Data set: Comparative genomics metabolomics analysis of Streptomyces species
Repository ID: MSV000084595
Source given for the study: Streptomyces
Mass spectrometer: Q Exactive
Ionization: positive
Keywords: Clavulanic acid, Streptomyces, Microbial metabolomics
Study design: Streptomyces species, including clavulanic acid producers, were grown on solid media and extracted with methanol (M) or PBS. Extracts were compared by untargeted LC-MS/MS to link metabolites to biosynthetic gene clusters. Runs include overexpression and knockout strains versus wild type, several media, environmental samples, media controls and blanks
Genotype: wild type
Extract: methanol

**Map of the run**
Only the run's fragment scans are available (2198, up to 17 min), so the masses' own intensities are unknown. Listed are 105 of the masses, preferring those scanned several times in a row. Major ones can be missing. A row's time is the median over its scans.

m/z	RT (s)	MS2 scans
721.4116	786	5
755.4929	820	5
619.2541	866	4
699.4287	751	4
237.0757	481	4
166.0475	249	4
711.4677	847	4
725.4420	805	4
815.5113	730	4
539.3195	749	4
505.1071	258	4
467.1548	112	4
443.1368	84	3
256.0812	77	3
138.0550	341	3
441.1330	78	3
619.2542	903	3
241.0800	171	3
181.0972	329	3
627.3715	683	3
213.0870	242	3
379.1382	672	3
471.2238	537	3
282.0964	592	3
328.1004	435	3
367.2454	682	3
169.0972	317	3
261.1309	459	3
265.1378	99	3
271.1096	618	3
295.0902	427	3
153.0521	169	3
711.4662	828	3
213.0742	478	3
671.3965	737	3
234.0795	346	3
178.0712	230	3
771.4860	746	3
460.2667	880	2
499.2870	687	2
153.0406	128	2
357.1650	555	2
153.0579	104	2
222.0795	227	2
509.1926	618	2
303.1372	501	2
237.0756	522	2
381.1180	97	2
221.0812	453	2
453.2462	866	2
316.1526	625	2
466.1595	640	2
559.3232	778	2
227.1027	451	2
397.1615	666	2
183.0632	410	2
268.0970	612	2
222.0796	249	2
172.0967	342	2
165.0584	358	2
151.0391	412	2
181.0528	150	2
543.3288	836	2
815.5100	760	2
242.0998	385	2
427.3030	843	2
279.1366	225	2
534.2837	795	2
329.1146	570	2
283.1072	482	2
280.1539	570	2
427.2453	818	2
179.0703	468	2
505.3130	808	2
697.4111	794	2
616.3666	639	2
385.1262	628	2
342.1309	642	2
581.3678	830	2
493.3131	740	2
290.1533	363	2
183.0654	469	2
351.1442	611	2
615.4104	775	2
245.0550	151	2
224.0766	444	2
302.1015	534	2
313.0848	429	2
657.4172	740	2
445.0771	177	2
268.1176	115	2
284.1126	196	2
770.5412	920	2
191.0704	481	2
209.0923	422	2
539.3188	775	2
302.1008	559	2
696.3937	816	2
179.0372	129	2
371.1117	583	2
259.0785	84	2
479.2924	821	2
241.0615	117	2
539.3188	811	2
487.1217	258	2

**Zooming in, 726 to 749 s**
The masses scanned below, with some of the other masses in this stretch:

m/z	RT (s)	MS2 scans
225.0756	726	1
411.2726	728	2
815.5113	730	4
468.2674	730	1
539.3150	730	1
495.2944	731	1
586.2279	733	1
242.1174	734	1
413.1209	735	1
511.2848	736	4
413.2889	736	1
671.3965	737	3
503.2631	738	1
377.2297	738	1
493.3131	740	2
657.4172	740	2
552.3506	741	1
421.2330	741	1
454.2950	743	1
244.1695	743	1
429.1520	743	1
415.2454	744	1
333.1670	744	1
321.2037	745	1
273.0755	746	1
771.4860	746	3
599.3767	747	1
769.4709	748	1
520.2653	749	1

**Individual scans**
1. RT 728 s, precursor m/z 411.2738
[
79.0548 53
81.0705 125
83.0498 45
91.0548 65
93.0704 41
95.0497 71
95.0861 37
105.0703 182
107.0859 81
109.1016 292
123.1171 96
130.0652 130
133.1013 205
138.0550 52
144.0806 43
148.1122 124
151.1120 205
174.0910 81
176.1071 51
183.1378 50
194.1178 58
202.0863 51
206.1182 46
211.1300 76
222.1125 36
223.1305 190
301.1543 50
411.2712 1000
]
Fragments with one fitting formula: 151.1120 C10H15O+, 148.1122 C10H14N+, 144.0806 C10H10N+, 138.0550 C7H8NO2+, 133.1013 C10H13+, 130.0652 C9H8N+, 123.1171 C9H15+, 109.1016 C8H13+, 107.0859 C8H11+, 105.0703 C8H9+, 95.0861 C7H11+, 95.0497 C6H7O+, 93.0704 C7H9+, 91.0548 C7H7+, 83.0498 C5H7O+, 81.0705 C6H9+, 79.0548 C6H7+. Often a marker: 130.0652 (indole methylene), 91.0548 (benzyl or tropylium); isomers are possible. No formula scored well. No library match.

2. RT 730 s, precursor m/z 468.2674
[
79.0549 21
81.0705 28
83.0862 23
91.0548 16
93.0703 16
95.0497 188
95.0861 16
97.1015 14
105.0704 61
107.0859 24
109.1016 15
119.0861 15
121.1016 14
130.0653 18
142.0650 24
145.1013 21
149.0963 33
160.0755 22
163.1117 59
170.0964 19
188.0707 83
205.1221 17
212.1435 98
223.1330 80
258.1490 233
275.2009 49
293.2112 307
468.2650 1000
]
Fragments with one fitting formula: 170.0964 C12H12N+, 149.0963 C10H13O+, 145.1013 C11H13+, 142.0650 C10H8N+, 130.0653 C9H8N+, 107.0859 C8H11+, 105.0704 C8H9+, 95.0861 C7H11+, 95.0497 C6H7O+, 93.0703 C7H9+, 91.0548 C7H7+, 83.0862 C6H11+, 81.0705 C6H9+, 79.0549 C6H7+. No formula scored well. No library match.

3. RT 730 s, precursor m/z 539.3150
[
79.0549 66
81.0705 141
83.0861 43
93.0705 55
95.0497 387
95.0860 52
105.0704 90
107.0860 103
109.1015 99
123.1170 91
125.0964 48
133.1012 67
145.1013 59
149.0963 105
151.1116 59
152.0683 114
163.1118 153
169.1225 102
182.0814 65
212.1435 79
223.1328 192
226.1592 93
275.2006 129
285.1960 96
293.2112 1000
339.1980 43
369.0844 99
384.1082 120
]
Formula candidates: C28H47N2O6S+, score 0.66. Under C28H47N2O6S+: peaks explained: 293.2112 C18H29O3+, 285.1960 C18H25N2O+, 275.2006 C18H27O2+, 226.1592 C16H20N+, 223.1328 C13H19O3+, 212.1435 C15H18N+, 182.0814 C9H12NO3+, 169.1225 C10H17O2+, 163.1118 C11H15O+, 151.1116 C10H15O+, 149.0963 C10H13O+, 145.1013 C11H13+, 133.1012 C10H13+, 125.0964 C8H13O+, 123.1170 C9H15+, 109.1015 C8H13+, 107.0860 C8H11+, 105.0704 C8H9+, 95.0860 C7H11+, 95.0497 C6H7O+, 93.0705 C7H9+, 83.0861 C6H11+, 81.0705 C6H9+, 79.0549 C6H7+. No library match.

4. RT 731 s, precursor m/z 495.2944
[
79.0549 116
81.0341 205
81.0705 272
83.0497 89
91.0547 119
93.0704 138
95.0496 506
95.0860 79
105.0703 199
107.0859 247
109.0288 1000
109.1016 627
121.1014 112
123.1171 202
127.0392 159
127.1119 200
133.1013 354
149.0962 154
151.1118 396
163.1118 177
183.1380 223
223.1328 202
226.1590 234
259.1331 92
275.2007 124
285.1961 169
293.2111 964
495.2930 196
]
The ion is C27H43O8+.
Peak formulas, by exact mass: 495.2930 = C27H43O8+ (precursor) | 293.2111 = C18H29O3+ | 275.2007 = C18H27O2+ | 259.1331 = C16H19O3+ | 223.1328 = C13H19O3+ | 183.1380 = C11H19O2+ | 163.1118 = C11H15O+ | 151.1118 = C10H15O+ | 149.0962 = C10H13O+ | 133.1013 = C10H13+ | 127.1119 = C8H15O+ | 127.0392 = C6H7O3+ | 123.1171 = C9H15+ | 121.1014 = C9H13+ | 109.1016 = C8H13+ | 109.0288 = C6H5O2+ | 107.0859 = C8H11+ | 105.0703 = C8H9+ | 95.0860 = C7H11+ | 95.0496 = C6H7O+ | 93.0704 = C7H9+ | 91.0547 = C7H7+ | 83.0497 = C5H7O+ | 81.0705 = C6H9+ | 81.0341 = C5H5O+ | 79.0549 = C6H7+

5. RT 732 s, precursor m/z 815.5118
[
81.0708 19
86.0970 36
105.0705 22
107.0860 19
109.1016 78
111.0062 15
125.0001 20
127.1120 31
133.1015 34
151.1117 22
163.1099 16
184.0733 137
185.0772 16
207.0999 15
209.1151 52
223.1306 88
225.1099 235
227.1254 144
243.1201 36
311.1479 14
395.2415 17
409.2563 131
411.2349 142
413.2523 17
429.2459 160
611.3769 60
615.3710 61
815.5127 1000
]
Fragments with one fitting formula: 151.1117 C10H15O+, 133.1015 C10H13+, 127.1120 C8H15O+, 109.1016 C8H13+, 107.0860 C8H11+, 105.0705 C8H9+, 86.0970 C5H12N+. No formula scored well. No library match.

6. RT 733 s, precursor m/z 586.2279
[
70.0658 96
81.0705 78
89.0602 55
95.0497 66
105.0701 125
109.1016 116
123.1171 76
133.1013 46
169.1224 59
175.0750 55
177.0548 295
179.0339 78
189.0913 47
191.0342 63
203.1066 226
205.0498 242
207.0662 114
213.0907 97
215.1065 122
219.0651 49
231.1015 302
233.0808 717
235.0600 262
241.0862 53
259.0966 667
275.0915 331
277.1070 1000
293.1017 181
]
Tentative composition C30H36NO11+.
Peak formulas, by exact mass: 293.1017 = C15H17O6+ | 277.1070 = C15H17O5+ | 275.0915 = C15H15O5+ | 259.0966 = C15H15O4+ | 241.0862 = C15H13O3+ | 235.0600 = C12H11O5+ | 233.0808 = C13H13O4+ | 231.1015 = C14H15O3+ | 219.0651 = C12H11O4+ | 215.1065 = C14H15O2+ | 213.0907 = C14H13O2+ | 207.0662 = C11H11O4+ | 205.0498 = C11H9O4+ | 203.1066 = C13H15O2+ | 191.0342 = C10H7O4+ | 189.0913 = C12H13O2+ | 179.0339 = C9H7O4+ | 177.0548 = C10H9O3+ | 175.0750 = C11H11O2+ | 169.1224 = C10H17O2+ | 133.1013 = C10H13+ | 123.1171 = C9H15+ | 109.1016 = C8H13+ | 105.0701 = C8H9+ | 95.0497 = C6H7O+ | 89.0602 = C4H9O2+ | 81.0705 = C6H9+

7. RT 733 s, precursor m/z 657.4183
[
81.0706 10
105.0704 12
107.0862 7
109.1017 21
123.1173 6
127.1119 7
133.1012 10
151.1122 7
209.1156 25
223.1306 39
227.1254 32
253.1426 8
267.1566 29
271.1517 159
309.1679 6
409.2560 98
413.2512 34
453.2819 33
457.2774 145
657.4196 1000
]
Fragments with one fitting formula: 133.1012 C10H13+, 109.1017 C8H13+, 105.0704 C8H9+, 81.0706 C6H9+. Formula candidates: C33H62NaO11+, score 0.27. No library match.

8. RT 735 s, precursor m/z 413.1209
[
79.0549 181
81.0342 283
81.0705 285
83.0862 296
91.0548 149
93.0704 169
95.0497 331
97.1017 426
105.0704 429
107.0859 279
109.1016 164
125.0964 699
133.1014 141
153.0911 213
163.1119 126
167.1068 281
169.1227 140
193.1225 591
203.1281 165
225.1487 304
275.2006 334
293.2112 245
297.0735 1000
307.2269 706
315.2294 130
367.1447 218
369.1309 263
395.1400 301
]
Tentative composition C20H22NaO8+.
Peak formulas, by exact mass: 369.1309 = C19H22NaO6+ (CO2 lost) | 297.0735 = C15H14NaO5+ | 193.1225 = C12H17O2+ | 169.1227 = C10H17O2+ | 167.1068 = C10H15O2+ | 163.1119 = C11H15O+ | 153.0911 = C9H13O2+ | 133.1014 = C10H13+ | 125.0964 = C8H13O+ | 109.1016 = C8H13+ | 107.0859 = C8H11+ | 105.0704 = C8H9+ | 97.1017 = C7H13+ | 95.0497 = C6H7O+ | 93.0704 = C7H9+ | 91.0548 = C7H7+ | 83.0862 = C6H11+ | 81.0705 = C6H9+ | 81.0342 = C5H5O+ | 79.0549 = C6H7+

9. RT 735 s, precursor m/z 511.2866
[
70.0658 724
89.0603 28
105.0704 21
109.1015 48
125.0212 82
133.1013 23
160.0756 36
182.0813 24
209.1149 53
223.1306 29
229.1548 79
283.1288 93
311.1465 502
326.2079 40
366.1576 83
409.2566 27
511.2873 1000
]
Fragments with one fitting formula: 109.1015 C8H13+, 70.0658 C4H8N+. Often a marker: 70.0658 (proline immonium); isomers are possible. No formula scored well. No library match.

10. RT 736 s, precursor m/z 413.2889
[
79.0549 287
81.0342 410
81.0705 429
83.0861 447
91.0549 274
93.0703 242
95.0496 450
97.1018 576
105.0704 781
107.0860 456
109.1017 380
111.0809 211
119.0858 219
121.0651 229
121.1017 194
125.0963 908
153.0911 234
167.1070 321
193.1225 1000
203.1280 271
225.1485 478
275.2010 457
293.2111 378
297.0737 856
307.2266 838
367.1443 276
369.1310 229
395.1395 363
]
Fragments with one fitting formula: 125.0963 C8H13O+, 121.1017 C9H13+, 121.0651 C8H9O+, 119.0858 C9H11+, 111.0809 C7H11O+, 109.1017 C8H13+, 107.0860 C8H11+, 105.0704 C8H9+, 97.1018 C7H13+, 95.0496 C6H7O+, 93.0703 C7H9+, 91.0549 C7H7+, 83.0861 C6H11+, 81.0705 C6H9+, 81.0342 C5H5O+, 79.0549 C6H7+. Often a marker: 91.0549 (benzyl or tropylium); isomers are possible. No formula scored well. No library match.

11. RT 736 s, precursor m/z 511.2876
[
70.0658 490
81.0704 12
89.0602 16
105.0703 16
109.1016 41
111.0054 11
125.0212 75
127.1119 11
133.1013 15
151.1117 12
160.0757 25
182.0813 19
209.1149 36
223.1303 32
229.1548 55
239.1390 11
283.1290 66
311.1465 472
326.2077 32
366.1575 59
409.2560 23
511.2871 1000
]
Fragments with one fitting formula: 160.0757 C10H10NO+, 109.1016 C8H13+, 70.0658 C4H8N+. Often a marker: 70.0658 (proline immonium); isomers are possible. No formula scored well. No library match.

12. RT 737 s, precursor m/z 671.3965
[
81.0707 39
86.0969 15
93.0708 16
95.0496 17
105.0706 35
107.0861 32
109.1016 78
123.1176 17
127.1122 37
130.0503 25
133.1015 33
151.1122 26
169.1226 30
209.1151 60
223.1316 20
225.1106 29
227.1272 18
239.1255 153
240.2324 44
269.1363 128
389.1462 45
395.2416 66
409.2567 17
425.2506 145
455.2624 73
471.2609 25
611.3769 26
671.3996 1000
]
Precursor loses C2H4O2 to 611.3769. Fragments with one fitting formula: 169.1226 C10H17O2+, 151.1122 C10H15O+, 133.1015 C10H13+, 130.0503 C5H8NO3+, 127.1122 C8H15O+, 123.1176 C9H15+, 109.1016 C8H13+, 107.0861 C8H11+, 105.0706 C8H9+, 95.0496 C6H7O+, 86.0969 C5H12N+, 81.0707 C6H9+. No formula scored well. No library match.

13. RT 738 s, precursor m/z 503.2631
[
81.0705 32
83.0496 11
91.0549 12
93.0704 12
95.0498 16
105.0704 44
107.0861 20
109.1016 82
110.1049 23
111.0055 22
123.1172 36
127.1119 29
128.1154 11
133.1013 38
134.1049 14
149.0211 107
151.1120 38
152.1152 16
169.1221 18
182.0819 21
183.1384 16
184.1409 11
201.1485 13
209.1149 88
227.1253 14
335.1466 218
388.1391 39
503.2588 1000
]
Fragments with one fitting formula: 151.1120 C10H15O+, 133.1013 C10H13+, 127.1119 C8H15O+, 123.1172 C9H15+, 109.1016 C8H13+, 107.0861 C8H11+, 105.0704 C8H9+, 95.0498 C6H7O+, 93.0704 C7H9+, 91.0549 C7H7+, 81.0705 C6H9+. No formula scored well. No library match.

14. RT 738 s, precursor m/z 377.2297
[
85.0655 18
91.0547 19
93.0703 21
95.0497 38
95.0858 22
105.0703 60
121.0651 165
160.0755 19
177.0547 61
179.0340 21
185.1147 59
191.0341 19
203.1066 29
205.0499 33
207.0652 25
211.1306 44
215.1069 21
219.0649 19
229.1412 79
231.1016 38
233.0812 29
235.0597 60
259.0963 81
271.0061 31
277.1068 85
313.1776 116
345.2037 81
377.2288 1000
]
Tentative composition C20H34NaO5+.
Peak formulas, by exact mass: 377.2288 = C20H34NaO5+ (precursor) | 345.2037 = C19H30NaO4+ (CH4O lost) | 229.1412 = C10H22NaO4+ | 211.1306 = C10H20NaO3+ | 203.1066 = C13H15O2+ | 185.1147 = C8H18NaO3+ | 177.0547 = C10H9O3+ | 121.0651 = C8H9O+ | 105.0703 = C8H9+ | 95.0858 = C7H11+ | 95.0497 = C6H7O+ | 93.0703 = C7H9+ | 91.0547 = C7H7+ | 85.0655 = C5H9O+

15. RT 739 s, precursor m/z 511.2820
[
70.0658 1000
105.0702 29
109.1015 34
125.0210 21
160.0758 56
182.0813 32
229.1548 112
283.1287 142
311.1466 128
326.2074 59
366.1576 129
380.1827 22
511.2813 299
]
Tentative composition C29H39N2O6+. This scan alone may not settle the call.
Peak formulas, by exact mass: 511.2813 = C29H39N2O6+ (precursor) | 366.1576 = C21H22N2O4+• | 283.1287 = C13H19N2O5+ | 229.1548 = C11H21N2O3+ | 160.0758 = C10H10NO+ | 70.0658 = C4H8N+

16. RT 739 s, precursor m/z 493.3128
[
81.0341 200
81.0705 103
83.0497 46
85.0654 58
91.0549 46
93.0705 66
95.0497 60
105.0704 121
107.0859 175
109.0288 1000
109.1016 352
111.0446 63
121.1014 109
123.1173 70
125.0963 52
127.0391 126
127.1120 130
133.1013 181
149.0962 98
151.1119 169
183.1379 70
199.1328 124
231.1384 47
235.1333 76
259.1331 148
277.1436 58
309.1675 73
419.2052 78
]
Fragments with one fitting formula: 151.1119 C10H15O+, 149.0962 C10H13O+, 133.1013 C10H13+, 127.1120 C8H15O+, 127.0391 C6H7O3+, 125.0963 C8H13O+, 123.1173 C9H15+, 121.1014 C9H13+, 111.0446 C6H7O2+, 109.1016 C8H13+, 109.0288 C6H5O2+, 107.0859 C8H11+, 105.0704 C8H9+, 95.0497 C6H7O+, 93.0705 C7H9+, 85.0654 C5H9O+, 81.0705 C6H9+, 81.0341 C5H5O+. Formula candidates: C26H46NaO7+, score 0.13. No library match.

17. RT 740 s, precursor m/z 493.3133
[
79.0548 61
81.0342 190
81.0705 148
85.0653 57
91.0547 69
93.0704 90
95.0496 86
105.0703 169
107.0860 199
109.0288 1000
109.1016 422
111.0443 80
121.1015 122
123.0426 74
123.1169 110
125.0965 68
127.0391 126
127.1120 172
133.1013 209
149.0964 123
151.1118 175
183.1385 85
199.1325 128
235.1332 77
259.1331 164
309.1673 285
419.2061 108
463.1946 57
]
Fragments with one fitting formula: 151.1118 C10H15O+, 149.0964 C10H13O+, 133.1013 C10H13+, 127.1120 C8H15O+, 127.0391 C6H7O3+, 125.0965 C8H13O+, 123.1169 C9H15+, 121.1015 C9H13+, 111.0443 C6H7O2+, 109.1016 C8H13+, 109.0288 C6H5O2+, 107.0860 C8H11+, 105.0703 C8H9+, 95.0496 C6H7O+, 93.0704 C7H9+, 91.0547 C7H7+, 85.0653 C5H9O+, 81.0705 C6H9+, 81.0342 C5H5O+, 79.0548 C6H7+. Formula candidates: C26H46NaO7+, score 0.13. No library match.

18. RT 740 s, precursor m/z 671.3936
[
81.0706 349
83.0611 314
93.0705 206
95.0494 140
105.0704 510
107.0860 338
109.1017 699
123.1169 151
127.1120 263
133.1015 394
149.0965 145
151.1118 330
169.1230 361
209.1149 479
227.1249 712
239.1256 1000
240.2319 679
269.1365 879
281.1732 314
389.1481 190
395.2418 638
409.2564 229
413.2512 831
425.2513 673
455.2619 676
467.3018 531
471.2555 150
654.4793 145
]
Fragments with one fitting formula: 169.1230 C10H17O2+, 151.1118 C10H15O+, 149.0965 C10H13O+, 133.1015 C10H13+, 127.1120 C8H15O+, 123.1169 C9H15+, 109.1017 C8H13+, 107.0860 C8H11+, 105.0704 C8H9+, 95.0494 C6H7O+, 93.0705 C7H9+, 83.0611 C4H7N2+, 81.0706 C6H9+. No formula scored well. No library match.

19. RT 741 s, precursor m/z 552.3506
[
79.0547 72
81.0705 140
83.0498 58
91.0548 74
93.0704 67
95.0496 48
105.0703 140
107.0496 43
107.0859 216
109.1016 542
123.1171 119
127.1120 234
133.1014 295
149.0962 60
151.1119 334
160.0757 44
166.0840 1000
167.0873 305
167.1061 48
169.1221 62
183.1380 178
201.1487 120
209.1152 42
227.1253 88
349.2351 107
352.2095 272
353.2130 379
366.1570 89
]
Fragments with one fitting formula: 151.1119 C10H15O+, 149.0962 C10H13O+, 133.1014 C10H13+, 127.1120 C8H15O+, 123.1171 C9H15+, 109.1016 C8H13+, 107.0859 C8H11+, 105.0703 C8H9+, 93.0704 C7H9+, 91.0548 C7H7+, 83.0498 C5H7O+, 81.0705 C6H9+, 79.0547 C6H7+. No formula scored well. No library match.

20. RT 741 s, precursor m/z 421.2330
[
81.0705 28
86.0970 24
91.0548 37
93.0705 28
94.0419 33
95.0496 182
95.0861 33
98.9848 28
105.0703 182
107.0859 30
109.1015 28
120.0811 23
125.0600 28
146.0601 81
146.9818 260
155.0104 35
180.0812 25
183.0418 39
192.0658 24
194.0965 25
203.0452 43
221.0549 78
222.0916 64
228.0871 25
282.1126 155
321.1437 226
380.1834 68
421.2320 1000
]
[M+Na]+ of C18H39O7P, probably Tri(butoxyethyl)phosphate, CCCCOCCOP(=O)(OCCOCCCC)OCCOCCCC. Class: Organic phosphoric acids and derivatives.
Peak formulas, by exact mass: 421.2320 = C18H39NaO7P+ (precursor) | 321.1437 = C12H27NaO6P+ | 221.0549 = C6H15NaO5P+ | 203.0452 = C6H13NaO4P+ | 146.9818 = C2H5NaO4P+ | 125.0600 = C7H9O2+ | 109.1015 = C8H13+ | 107.0859 = C8H11+ | 105.0703 = C8H9+ | 95.0861 = C7H11+ | 95.0496 = C6H7O+ | 94.0419 = C6H6O+• | 93.0705 = C7H9+ | 91.0548 = C7H7+ | 81.0705 = C6H9+
Possible structures for C18H39O7P [M+Na]+ (probability): Tri(butoxyethyl)phosphate, CCCCOCCOP(=O)(OCCOCCCC)OCCOCCCC, p=0.77 | tris[2-(2-methylpropoxy)ethyl] phosphate, CC(C)COCCOP(=O)(OCCOCC(C)C)OCCOCC(C)C, p=0.07 | something else, p=0.16

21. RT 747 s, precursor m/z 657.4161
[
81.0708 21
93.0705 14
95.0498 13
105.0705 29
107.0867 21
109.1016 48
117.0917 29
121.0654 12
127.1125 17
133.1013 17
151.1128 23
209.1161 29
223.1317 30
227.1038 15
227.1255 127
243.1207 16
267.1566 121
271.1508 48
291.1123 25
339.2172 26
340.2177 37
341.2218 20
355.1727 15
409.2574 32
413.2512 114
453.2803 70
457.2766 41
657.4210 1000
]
Fragments with one fitting formula: 133.1013 C10H13+, 127.1125 C8H15O+, 121.0654 C8H9O+, 117.0917 C6H13O2+, 109.1016 C8H13+, 105.0705 C8H9+, 95.0498 C6H7O+, 93.0705 C7H9+. No formula scored well. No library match.

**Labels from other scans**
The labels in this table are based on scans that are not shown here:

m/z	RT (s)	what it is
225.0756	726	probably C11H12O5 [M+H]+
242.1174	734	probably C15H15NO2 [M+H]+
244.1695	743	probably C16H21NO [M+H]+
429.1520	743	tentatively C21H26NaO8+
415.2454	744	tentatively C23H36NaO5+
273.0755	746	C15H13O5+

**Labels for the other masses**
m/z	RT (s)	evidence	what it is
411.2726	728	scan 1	unassigned
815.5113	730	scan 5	unassigned
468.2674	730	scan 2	unassigned
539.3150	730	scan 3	unassigned
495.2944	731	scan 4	C27H43O8+
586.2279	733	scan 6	tentatively C30H36NO11+
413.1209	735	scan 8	tentatively C20H22NaO8+
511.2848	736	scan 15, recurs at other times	tentatively C29H39N2O6+ (perhaps background, or a peak's tail)
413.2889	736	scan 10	unassigned
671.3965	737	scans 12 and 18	unassigned
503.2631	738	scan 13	unassigned
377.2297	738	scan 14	tentatively C20H34NaO5+
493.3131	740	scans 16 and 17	unassigned
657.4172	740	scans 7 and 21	unassigned
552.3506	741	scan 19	unassigned
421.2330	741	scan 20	likely Tri(butoxyethyl)phosphate, C18H39O7P [M+Na]+, usually a lab contaminant
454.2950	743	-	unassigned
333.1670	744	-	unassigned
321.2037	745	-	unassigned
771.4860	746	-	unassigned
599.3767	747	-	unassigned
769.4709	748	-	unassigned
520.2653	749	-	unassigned